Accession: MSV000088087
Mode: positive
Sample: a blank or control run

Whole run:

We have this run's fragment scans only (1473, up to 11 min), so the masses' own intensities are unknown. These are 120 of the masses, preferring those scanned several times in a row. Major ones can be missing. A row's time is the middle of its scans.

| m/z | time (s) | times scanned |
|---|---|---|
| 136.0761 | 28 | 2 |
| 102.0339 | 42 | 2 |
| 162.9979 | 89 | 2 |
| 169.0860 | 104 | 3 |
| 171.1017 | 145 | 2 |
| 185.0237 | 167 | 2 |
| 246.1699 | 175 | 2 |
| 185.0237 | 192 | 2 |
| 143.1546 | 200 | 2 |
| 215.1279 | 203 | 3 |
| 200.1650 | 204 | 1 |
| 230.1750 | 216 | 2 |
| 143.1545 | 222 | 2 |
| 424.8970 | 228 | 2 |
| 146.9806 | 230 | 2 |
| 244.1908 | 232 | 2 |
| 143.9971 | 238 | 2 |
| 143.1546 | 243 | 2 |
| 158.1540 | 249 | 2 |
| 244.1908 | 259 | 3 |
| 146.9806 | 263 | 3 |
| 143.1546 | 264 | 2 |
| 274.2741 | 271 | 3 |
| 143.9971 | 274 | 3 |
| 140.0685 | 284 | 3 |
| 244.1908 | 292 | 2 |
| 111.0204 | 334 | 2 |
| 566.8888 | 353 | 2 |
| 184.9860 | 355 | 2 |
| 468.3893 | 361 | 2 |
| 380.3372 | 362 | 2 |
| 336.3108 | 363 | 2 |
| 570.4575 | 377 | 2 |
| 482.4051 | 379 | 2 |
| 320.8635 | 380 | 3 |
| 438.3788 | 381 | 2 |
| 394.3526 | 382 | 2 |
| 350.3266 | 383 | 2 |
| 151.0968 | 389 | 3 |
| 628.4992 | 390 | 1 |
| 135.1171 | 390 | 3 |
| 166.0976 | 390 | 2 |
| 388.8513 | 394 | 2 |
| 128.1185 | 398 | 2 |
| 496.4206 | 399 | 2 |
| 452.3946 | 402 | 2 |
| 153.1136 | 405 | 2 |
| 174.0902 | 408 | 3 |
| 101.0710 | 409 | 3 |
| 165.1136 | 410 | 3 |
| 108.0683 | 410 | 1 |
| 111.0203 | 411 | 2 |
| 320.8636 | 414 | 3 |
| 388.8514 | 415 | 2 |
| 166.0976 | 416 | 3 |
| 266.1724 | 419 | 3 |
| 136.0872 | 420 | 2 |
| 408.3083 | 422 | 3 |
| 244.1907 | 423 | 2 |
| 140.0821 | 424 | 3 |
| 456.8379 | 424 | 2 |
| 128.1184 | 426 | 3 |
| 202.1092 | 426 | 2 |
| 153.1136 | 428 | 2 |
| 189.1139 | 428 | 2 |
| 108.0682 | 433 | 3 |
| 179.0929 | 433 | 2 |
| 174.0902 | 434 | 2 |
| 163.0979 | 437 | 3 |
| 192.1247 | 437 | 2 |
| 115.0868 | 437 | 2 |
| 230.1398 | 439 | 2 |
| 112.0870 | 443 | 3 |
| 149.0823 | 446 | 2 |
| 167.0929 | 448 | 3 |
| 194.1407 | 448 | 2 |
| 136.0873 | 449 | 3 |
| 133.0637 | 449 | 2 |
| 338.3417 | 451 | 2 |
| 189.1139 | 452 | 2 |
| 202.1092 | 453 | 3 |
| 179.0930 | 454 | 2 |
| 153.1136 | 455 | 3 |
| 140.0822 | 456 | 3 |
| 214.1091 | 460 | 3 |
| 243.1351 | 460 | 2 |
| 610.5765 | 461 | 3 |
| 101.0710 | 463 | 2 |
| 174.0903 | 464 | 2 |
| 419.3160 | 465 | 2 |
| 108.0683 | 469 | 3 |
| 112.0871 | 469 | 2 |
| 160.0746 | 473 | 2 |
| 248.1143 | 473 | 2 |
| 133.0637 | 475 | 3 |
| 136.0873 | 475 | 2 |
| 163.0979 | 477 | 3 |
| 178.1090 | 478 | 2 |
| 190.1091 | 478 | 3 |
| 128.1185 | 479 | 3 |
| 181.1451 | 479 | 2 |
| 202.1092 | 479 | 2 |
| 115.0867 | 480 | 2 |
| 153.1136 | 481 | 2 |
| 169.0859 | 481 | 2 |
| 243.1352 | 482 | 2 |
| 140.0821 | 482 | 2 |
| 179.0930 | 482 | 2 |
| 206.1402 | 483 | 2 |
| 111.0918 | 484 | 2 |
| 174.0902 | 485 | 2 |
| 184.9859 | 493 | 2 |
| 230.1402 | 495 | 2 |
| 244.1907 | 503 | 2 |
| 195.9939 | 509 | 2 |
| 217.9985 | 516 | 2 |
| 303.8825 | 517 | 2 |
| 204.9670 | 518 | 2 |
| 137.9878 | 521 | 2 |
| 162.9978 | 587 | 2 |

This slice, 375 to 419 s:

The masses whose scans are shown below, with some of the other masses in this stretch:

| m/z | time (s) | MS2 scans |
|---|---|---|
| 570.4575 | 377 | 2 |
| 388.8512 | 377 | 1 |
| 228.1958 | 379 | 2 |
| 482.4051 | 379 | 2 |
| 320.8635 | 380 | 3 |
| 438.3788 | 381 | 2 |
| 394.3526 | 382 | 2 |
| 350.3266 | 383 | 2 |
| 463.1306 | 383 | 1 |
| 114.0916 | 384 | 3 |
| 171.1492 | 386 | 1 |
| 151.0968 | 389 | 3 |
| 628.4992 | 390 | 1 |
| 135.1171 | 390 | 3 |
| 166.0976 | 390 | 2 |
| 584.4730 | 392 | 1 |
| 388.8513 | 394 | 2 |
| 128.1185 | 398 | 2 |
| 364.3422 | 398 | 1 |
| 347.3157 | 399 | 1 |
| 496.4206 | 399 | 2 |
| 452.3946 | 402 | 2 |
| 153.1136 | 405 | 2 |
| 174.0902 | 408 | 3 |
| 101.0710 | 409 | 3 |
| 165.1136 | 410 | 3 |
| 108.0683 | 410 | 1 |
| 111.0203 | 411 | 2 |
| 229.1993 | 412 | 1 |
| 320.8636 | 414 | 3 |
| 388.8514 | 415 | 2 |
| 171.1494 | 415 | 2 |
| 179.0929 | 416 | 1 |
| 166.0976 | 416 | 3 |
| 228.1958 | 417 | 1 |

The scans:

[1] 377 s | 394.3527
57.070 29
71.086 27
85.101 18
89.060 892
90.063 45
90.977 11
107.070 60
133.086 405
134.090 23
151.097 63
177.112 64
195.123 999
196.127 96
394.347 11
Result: Ion C21H48NO5+, likely [M+NH4]+ of C21H44O5; structure open. Class: Organooxygen compounds.
Fragment ions:
- m/z 107.070 C4H11O3+
- m/z 151.097 C6H15O4+
- m/z 195.123 C8H19O5+
Chance of each structure for C21H44O5 [M+NH4]+:
- 0.13 2-[2-[2-(2-tridecoxyethoxy)ethoxy]ethoxy]ethanol, CCCCCCCCCCCCCOCCOCCOCCOCCO
- 0.06 2-[2-[2-(2-tridecan-7-yloxyethoxy)ethoxy]ethoxy]ethanol, CCCCCCC(CCCCCC)OCCOCCOCCOCCO
- 0.04 CCCCCCCCCCCC(C)OCCOCCOCCOCCO (in silico)
- 0.77 not listed

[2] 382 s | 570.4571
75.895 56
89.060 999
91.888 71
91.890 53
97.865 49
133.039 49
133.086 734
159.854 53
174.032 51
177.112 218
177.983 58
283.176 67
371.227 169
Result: Ion C29H64NO9+, likely [M+NH4]+ of C29H60O9; structure open. Class: Organooxygen compounds.
Fragment ions:
- m/z 89.060 C4H9O2+
- m/z 133.086 C6H13O3+
- m/z 177.112 C8H17O4+
- m/z 283.176 C12H27O7+
- m/z 371.227 C16H35O9+
Chance of each structure for C29H60O9 [M+NH4]+:
- 0.26 CCCCCCCCCCCC(C)OCCOCCOCCOCCOCCOCCOCCOCCO
- 0.14 CCCCCCCCCCCCCOCCOCCOCCOCCOCCOCCOCCOCCO
- 0.04 CCCCCCCCCCC(CC)OCCOCCOCCOCCOCCOCCOCCOCCO (in silico)
- 0.03 CCCCCCC(CCCCCC)OCCOCCOCCOCCOCCOCCOCCOCCO (in silico)
- 0.53 not listed

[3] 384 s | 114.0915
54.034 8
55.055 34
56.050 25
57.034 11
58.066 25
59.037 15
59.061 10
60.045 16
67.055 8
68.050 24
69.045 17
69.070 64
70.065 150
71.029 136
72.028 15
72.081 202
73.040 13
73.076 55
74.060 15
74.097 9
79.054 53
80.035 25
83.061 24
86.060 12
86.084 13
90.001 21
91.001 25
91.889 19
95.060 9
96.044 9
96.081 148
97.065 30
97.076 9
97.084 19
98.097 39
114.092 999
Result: Ion formula C6H12NO+; adduct and structure open.
Fragment ions:
- m/z 55.055 C4H7+ (loss of C2H5NO)
- m/z 56.050 C3H6N+ (loss of C3H6O)
- m/z 57.034 C3H5O+ (loss of C3H7N)
- m/z 58.066 C3H8N+ (loss of C3H4O)
- m/z 60.045 C2H6NO+ (loss of C4H6)
- m/z 68.050 C4H6N+ (loss of C2H6O)
- m/z 69.070 C5H9+ (loss of CH3NO)
- m/z 70.065 C4H8N+ (loss of C2H4O)
- m/z 72.081 C4H10N+ (loss of C2H2O)
- m/z 74.060 C3H8NO+ (loss of C3H4)
- m/z 79.054 C6H7+ (loss of H2O + NH3)
- m/z 86.060 C4H8NO+ (loss of C2H4)
- m/z 96.081 C6H10N+ (loss of H2O)
- m/z 97.065 C6H9O+ (loss of NH3)
- m/z 114.092 precursor

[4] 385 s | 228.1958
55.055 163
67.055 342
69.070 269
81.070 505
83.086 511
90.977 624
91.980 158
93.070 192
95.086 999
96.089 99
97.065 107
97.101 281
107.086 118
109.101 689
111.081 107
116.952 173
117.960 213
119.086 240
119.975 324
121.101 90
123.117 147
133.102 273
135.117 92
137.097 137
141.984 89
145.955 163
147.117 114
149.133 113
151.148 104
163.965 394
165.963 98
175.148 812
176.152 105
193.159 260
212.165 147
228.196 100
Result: Ion formula C13H26NO2+; adduct and structure open.
Fragment ions:
- m/z 55.055 C4H7+
- m/z 67.055 C5H7+
- m/z 69.070 C5H9+
- m/z 81.070 C6H9+
- m/z 83.086 C6H11+
- m/z 93.070 C7H9+
- m/z 95.086 C7H11+
- m/z 97.065 C6H9O+
- m/z 97.101 C7H13+
- m/z 107.086 C8H11+
- m/z 109.101 C8H13+
- m/z 111.081 C7H11O+
- m/z 119.086 C9H11+
- m/z 121.101 C9H13+
- m/z 123.117 C9H15+
- m/z 133.102 C10H13+
- m/z 135.117 C10H15+
- m/z 147.117 C11H15+
- m/z 149.133 C11H17+
- m/z 151.148 C11H19+ (loss of C2H7NO2)
- m/z 175.148 C13H19+ (loss of 2 H2O + NH3)
- m/z 193.159 C13H21O+ (loss of H2O + NH3)
- m/z 212.165 C12H22NO2+ (loss of CH4)
- m/z 228.196 precursor

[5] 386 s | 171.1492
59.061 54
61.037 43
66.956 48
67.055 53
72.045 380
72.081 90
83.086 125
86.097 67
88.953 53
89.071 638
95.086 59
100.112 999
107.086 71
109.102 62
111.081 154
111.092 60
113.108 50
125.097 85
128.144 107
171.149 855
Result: Ion C9H19N2O+, likely [M+H]+ of C9H18N2O; structure open.
Fragment ions:
- m/z 59.061 C2H7N2+
- m/z 67.055 C5H7+
- m/z 72.045 C3H6NO+ (loss of C6H13N)
- m/z 72.081 C4H10N+ (loss of C5H9NO)
- m/z 83.086 C6H11+ (loss of C3H8N2O)
- m/z 86.097 C5H12N+ (loss of C4H7NO)
- m/z 89.071 C3H9N2O+ (loss of C6H10)
- m/z 95.086 C7H11+ (loss of C2H8N2O)
- m/z 100.112 C6H14N+ (loss of C3H5NO)
- m/z 107.086 C8H11+
- m/z 109.102 C8H13+ (loss of CH6N2O)
- m/z 111.081 C7H11O+ (loss of C2H8N2)
- m/z 111.092 C6H11N2+ (loss of C3H8O)
- m/z 113.108 C6H13N2+ (loss of C3H6O)
- m/z 125.097 C8H13O+ (loss of CH6N2)
- m/z 128.144 C8H18N+ (loss of HNCO)
- m/z 171.149 precursor
Chance of each structure for C9H18N2O [M+H]+:
- 0.04 3-amino-N-cyclohexylpropanamide, NCCC(=O)NC1CCCCC1
- 0.04 1-Cyclohexyl-3-ethylurea, CCNC(=O)NC1CCCCC1
- 0.03 2-amino-N-cyclohexylpropanamide, CC(N)C(=O)NC1CCCCC1
- 0.89 not listed

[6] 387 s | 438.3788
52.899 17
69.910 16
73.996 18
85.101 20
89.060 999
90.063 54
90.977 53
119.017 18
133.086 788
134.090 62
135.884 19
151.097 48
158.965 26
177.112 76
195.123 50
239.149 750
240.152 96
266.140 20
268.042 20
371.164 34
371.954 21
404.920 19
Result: Ion C23H52NO6+, likely [M+NH4]+ of C23H48O6; structure open. Class: Organooxygen compounds.
Fragment ions:
- m/z 151.097 C6H15O4+
- m/z 195.123 C8H19O5+
- m/z 239.149 C10H23O6+
Chance of each structure for C23H48O6 [M+NH4]+:
- 0.13 2-[2-[2-[2-(2-tridecoxyethoxy)ethoxy]ethoxy]ethoxy]ethanol, CCCCCCCCCCCCCOCCOCCOCCOCCOCCO
- 0.08 CCCCCCCCCCCC(C)OCCOCCOCCOCCOCCO (in silico)
- 0.03 CCCCCCCC(CCCCC)OCCOCCOCCOCCOCCO
- 0.76 not listed

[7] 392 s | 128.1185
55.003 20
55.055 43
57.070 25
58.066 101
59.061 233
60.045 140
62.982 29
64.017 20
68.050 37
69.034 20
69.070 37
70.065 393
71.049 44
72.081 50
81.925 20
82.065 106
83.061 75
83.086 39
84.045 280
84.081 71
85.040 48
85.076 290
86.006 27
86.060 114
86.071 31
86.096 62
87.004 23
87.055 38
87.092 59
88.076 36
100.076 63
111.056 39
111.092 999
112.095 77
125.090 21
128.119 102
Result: Ion formula C6H14N3+; adduct and structure open.
Fragment ions:
- m/z 55.055 C4H7+ (loss of C2H7N3)
- m/z 58.066 C3H8N+ (loss of C3H6N2)
- m/z 59.061 C2H7N2+ (loss of C4H7N)
- m/z 70.065 C4H8N+ (loss of C2H6N2)
- m/z 72.081 C4H10N+ (loss of C2H4N2)
- m/z 82.065 C5H8N+ (loss of CH6N2)
- m/z 83.061 C4H7N2+ (loss of C2H7N)
- m/z 84.081 C5H10N+ (loss of CH4N2)
- m/z 85.076 C4H9N2+ (loss of C2H5N)
- m/z 86.096 C5H12N+ (loss of CH2N2)
- m/z 87.092 C4H11N2+ (loss of C2H3N)
- m/z 111.092 C6H11N2+ (loss of NH3)
- m/z 128.119 precursor
Chance of each structure for C6H13N3 [M+H]+:
- 0.10 2-(2-methyl-4,5-dihydroimidazol-1-yl)ethanamine, CC1=NCCN1CCN
- 0.90 not listed

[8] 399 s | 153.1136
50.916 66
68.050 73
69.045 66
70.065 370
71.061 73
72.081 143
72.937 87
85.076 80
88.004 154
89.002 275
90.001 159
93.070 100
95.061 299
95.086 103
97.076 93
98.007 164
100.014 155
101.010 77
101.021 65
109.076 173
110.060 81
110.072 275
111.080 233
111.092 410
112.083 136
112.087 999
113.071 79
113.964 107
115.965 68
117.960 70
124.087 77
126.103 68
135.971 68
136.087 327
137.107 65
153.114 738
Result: Ion formula C7H13N4+; adduct and structure open.
Fragment ions:
- m/z 68.050 C4H6N+ (loss of C3H7N3)
- m/z 69.045 C3H5N2+ (loss of C4H8N2)
- m/z 70.065 C4H8N+ (loss of C3H5N3)
- m/z 71.061 C3H7N2+ (loss of C4H6N2)
- m/z 72.081 C4H10N+ (loss of C3H3N3)
- m/z 85.076 C4H9N2+ (loss of C3H4N2)
- m/z 95.061 C5H7N2+ (loss of C2H6N2)
- m/z 97.076 C5H9N2+ (loss of C2H4N2)
- m/z 109.076 C6H9N2+ (loss of CH4N2)
- m/z 110.072 C5H8N3+ (loss of C2H5N)
- m/z 111.092 C6H11N2+ (loss of CH2N2)
- m/z 112.087 C5H10N3+ (loss of C2H3N)
- m/z 124.087 C6H10N3+ (loss of CH3N)
- m/z 126.103 C6H12N3+ (loss of HCN)
- m/z 136.087 C7H10N3+ (loss of NH3)
- m/z 153.114 precursor

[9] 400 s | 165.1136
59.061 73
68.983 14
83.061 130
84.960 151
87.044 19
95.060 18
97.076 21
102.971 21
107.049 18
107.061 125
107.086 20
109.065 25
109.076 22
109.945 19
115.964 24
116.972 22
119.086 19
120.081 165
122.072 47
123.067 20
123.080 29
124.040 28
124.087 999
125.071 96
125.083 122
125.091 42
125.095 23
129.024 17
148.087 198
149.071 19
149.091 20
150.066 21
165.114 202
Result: Ion formula C8H13N4+; adduct and structure open.
Fragment ions:
- m/z 59.061 C2H7N2+
- m/z 83.061 C4H7N2+ (loss of C4H6N2)
- m/z 107.061 C6H7N2+ (loss of C2H6N2)
- m/z 122.072 C6H8N3+ (loss of C2H5N)
- m/z 124.087 C6H10N3+ (loss of C2H3N)
- m/z 125.083 C5H9N4+ (loss of C3H4)
- m/z 148.087 C8H10N3+ (loss of NH3)
- m/z 165.114 precursor

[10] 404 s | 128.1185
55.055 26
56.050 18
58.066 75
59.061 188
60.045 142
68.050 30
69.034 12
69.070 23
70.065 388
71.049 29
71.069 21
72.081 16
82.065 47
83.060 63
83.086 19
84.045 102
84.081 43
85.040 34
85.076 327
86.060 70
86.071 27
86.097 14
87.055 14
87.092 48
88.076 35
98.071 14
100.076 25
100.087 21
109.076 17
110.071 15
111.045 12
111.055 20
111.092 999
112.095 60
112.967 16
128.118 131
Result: Ion formula C6H14N3+; adduct and structure open.
Fragment ions:
- m/z 58.066 C3H8N+ (loss of C3H6N2)
- m/z 59.061 C2H7N2+ (loss of C4H7N)
- m/z 70.065 C4H8N+ (loss of C2H6N2)
- m/z 82.065 C5H8N+ (loss of CH6N2)
- m/z 83.060 C4H7N2+ (loss of C2H7N)
- m/z 84.081 C5H10N+ (loss of CH4N2)
- m/z 85.076 C4H9N2+ (loss of C2H5N)
- m/z 87.092 C4H11N2+ (loss of C2H3N)
- m/z 111.092 C6H11N2+ (loss of NH3)
- m/z 128.118 precursor
Chance of each structure for C6H13N3 [M+H]+:
- 0.10 2-(2-methyl-4,5-dihydroimidazol-1-yl)ethanamine, CC1=NCCN1CCN
- 0.90 not listed

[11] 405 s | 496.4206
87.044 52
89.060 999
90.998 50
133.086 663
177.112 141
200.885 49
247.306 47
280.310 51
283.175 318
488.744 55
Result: Ion C26H58NO7+, likely [M+NH4]+ of C26H54O7; structure open. Class: Organooxygen compounds.
Fragment ions:
- m/z 87.044 C4H7O2+
- m/z 283.175 C12H27O7+

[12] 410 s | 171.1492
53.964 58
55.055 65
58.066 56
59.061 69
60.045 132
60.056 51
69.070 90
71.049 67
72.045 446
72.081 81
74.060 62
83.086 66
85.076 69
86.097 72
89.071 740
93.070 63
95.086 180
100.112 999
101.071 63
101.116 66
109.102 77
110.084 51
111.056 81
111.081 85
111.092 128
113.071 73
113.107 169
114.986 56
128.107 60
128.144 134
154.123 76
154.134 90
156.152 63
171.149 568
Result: Ion C9H19N2O+, likely [M+H]+ of C9H18N2O; structure open.
Fragment ions:
- m/z 55.055 C4H7+
- m/z 58.066 C3H8N+
- m/z 59.061 C2H7N2+
- m/z 60.045 C2H6NO+
- m/z 69.070 C5H9+
- m/z 71.049 C4H7O+
- m/z 72.045 C3H6NO+ (loss of C6H13N)
- m/z 72.081 C4H10N+ (loss of C5H9NO)
- m/z 74.060 C3H8NO+ (loss of C6H11N)
- m/z 83.086 C6H11+ (loss of C3H8N2O)
- m/z 85.076 C4H9N2+ (loss of C5H10O)
- m/z 86.097 C5H12N+ (loss of C4H7NO)
- m/z 89.071 C3H9N2O+ (loss of C6H10)
- m/z 93.070 C7H9+
- m/z 95.086 C7H11+ (loss of C2H8N2O)
- m/z 100.112 C6H14N+ (loss of C3H5NO)
- m/z 101.071 C4H9N2O+ (loss of C5H10)
- m/z 109.102 C8H13+ (loss of CH6N2O)
- m/z 111.081 C7H11O+ (loss of C2H8N2)
- m/z 111.092 C6H11N2+ (loss of C3H8O)
- m/z 113.071 C5H9N2O+ (loss of C4H10)
- m/z 113.107 C6H13N2+ (loss of C3H6O)
- m/z 128.107 C7H14NO+ (loss of C2H5N)
- m/z 128.144 C8H18N+ (loss of HNCO)
- m/z 154.123 C9H16NO+ (loss of NH3)
- m/z 171.149 precursor
Chance of each structure for C9H18N2O [M+H]+:
- 0.04 3-amino-N-cyclohexylpropanamide, NCCC(=O)NC1CCCCC1
- 0.04 1-Cyclohexyl-3-ethylurea, CCNC(=O)NC1CCCCC1
- 0.03 2-amino-N-cyclohexylpropanamide, CC(N)C(=O)NC1CCCCC1
- 0.89 not listed

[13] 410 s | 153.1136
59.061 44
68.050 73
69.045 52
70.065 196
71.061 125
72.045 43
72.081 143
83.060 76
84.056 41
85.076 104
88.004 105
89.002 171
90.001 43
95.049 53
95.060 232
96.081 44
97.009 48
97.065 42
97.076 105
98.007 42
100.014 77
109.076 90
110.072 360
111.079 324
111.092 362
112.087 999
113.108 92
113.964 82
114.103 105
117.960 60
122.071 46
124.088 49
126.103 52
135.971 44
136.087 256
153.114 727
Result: Ion formula C7H13N4+; adduct and structure open.
Fragment ions:
- m/z 59.061 C2H7N2+ (loss of C5H6N2)
- m/z 68.050 C4H6N+ (loss of C3H7N3)
- m/z 69.045 C3H5N2+ (loss of C4H8N2)
- m/z 70.065 C4H8N+ (loss of C3H5N3)
- m/z 71.061 C3H7N2+ (loss of C4H6N2)
- m/z 72.081 C4H10N+ (loss of C3H3N3)
- m/z 83.060 C4H7N2+ (loss of C3H6N2)
- m/z 84.056 C3H6N3+ (loss of C4H7N)
- m/z 85.076 C4H9N2+ (loss of C3H4N2)
- m/z 95.060 C5H7N2+ (loss of C2H6N2)
- m/z 96.081 C6H10N+ (loss of CH3N3)
- m/z 97.076 C5H9N2+ (loss of C2H4N2)
- m/z 109.076 C6H9N2+ (loss of CH4N2)
- m/z 110.072 C5H8N3+ (loss of C2H5N)
- m/z 111.092 C6H11N2+ (loss of CH2N2)
- m/z 112.087 C5H10N3+ (loss of C2H3N)
- m/z 113.108 C6H13N2+ (loss of CN2)
- m/z 114.103 C5H12N3+ (loss of C2HN)
- m/z 122.071 C6H8N3+ (loss of CH5N)
- m/z 124.088 C6H10N3+ (loss of CH3N)
- m/z 126.103 C6H12N3+ (loss of HCN)
- m/z 136.087 C7H10N3+ (loss of NH3)
- m/z 153.114 precursor

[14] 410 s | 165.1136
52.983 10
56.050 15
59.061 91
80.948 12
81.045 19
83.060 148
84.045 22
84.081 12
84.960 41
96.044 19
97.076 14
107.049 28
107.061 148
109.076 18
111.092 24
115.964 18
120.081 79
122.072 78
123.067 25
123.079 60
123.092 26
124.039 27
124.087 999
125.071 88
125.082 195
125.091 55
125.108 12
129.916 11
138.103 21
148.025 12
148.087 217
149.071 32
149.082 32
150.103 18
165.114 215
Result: Ion formula C8H13N4+; adduct and structure open.
Fragment ions:
- m/z 59.061 C2H7N2+
- m/z 83.060 C4H7N2+ (loss of C4H6N2)
- m/z 107.061 C6H7N2+ (loss of C2H6N2)
- m/z 122.072 C6H8N3+ (loss of C2H5N)
- m/z 124.087 C6H10N3+ (loss of C2H3N)
- m/z 125.082 C5H9N4+ (loss of C3H4)
- m/z 148.087 C8H10N3+ (loss of NH3)
- m/z 165.114 precursor

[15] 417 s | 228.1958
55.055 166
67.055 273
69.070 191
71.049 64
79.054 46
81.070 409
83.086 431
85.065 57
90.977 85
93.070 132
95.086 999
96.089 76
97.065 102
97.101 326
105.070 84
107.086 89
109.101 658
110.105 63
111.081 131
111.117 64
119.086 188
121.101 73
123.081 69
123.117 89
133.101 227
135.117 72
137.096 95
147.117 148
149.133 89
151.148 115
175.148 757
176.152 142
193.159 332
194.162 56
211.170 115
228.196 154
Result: Ion formula C13H26NO2+; adduct and structure open. Class: Fatty Acyls.
Fragment ions:
- m/z 55.055 C4H7+
- m/z 67.055 C5H7+
- m/z 69.070 C5H9+
- m/z 71.049 C4H7O+
- m/z 79.054 C6H7+
- m/z 81.070 C6H9+
- m/z 83.086 C6H11+
- m/z 85.065 C5H9O+
- m/z 93.070 C7H9+
- m/z 95.086 C7H11+
- m/z 97.065 C6H9O+
- m/z 97.101 C7H13+
- m/z 105.070 C8H9+
- m/z 107.086 C8H11+
- m/z 109.101 C8H13+
- m/z 111.081 C7H11O+
- m/z 111.117 C8H15+
- m/z 119.086 C9H11+
- m/z 121.101 C9H13+
- m/z 123.081 C8H11O+
- m/z 123.117 C9H15+
- m/z 133.101 C10H13+
- m/z 135.117 C10H15+
- m/z 147.117 C11H15+
- m/z 149.133 C11H17+
- m/z 151.148 C11H19+ (loss of C2H7NO2)
- m/z 175.148 C13H19+ (loss of 2 H2O + NH3)
- m/z 193.159 C13H21O+ (loss of H2O + NH3)
- m/z 211.170 C13H23O2+ (loss of NH3)
- m/z 228.196 precursor

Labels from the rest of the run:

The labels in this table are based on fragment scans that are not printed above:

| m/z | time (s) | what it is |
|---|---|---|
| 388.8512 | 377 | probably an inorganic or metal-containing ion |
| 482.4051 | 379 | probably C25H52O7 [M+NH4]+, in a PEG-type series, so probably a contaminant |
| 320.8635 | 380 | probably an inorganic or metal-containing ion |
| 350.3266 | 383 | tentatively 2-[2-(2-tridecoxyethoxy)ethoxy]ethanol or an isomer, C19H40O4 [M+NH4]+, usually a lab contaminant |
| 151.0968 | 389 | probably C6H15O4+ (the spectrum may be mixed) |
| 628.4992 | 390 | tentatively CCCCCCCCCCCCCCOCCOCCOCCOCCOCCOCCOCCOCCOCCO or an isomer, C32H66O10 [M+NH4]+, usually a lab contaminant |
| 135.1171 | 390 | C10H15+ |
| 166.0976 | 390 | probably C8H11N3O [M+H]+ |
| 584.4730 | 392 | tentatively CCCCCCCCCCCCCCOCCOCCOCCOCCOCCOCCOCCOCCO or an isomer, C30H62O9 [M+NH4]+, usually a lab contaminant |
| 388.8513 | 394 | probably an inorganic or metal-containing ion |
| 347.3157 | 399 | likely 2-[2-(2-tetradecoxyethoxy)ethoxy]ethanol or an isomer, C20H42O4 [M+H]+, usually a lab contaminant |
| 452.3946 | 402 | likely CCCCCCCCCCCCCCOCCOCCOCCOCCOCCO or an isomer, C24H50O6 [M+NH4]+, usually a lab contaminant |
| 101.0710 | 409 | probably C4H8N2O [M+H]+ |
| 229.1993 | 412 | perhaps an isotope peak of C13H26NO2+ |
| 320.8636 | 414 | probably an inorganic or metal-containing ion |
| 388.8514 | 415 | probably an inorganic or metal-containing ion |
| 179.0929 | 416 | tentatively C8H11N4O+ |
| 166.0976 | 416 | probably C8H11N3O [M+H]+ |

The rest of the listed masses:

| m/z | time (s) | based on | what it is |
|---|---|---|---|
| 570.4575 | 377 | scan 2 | probably C29H60O9 [M+NH4]+, in a PEG-type series, so probably a contaminant |
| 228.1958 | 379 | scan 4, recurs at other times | C13H26NO2+ (perhaps background, or a peak's tail) |
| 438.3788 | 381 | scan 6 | probably C23H48O6 [M+NH4]+, in a PEG-type series, so probably a contaminant |
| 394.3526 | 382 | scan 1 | probably C21H44O5 [M+NH4]+, in a PEG-type series, so probably a contaminant |
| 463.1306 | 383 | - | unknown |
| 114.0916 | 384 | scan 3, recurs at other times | C6H12NO+ (perhaps background, or a peak's tail) |
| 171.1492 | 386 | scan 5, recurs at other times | probably C9H18N2O [M+H]+ (perhaps background, or a peak's tail) |
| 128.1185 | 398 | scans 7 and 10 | C6H14N3+ |
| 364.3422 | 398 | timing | probably [M+NH4]+ of the molecule that gives 347.3157 (likely 2-[2-(2-tetradecoxyethoxy)ethoxy]ethanol or an isomer), usually a lab contaminant |
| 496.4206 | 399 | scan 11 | probably C26H54O7 [M+NH4]+ |
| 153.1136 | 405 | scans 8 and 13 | C7H13N4+ |
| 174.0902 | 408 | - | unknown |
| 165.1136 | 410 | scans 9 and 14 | C8H13N4+ |
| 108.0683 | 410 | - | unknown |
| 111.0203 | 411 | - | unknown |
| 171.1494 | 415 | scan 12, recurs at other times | probably C9H18N2O [M+H]+ (perhaps background, or a peak's tail) |
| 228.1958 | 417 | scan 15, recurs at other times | C13H26NO2+ (perhaps background, or a peak's tail) |

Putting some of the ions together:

- At 399 s, 2 masses probably come from one molecule, likely 2-[2-(2-tetradecoxyethoxy)ethoxy]ethanol or an isomer (C20H42O4), usually a lab contaminant: 347.3157 [M+H]+ and 364.3422 [M+NH4]+.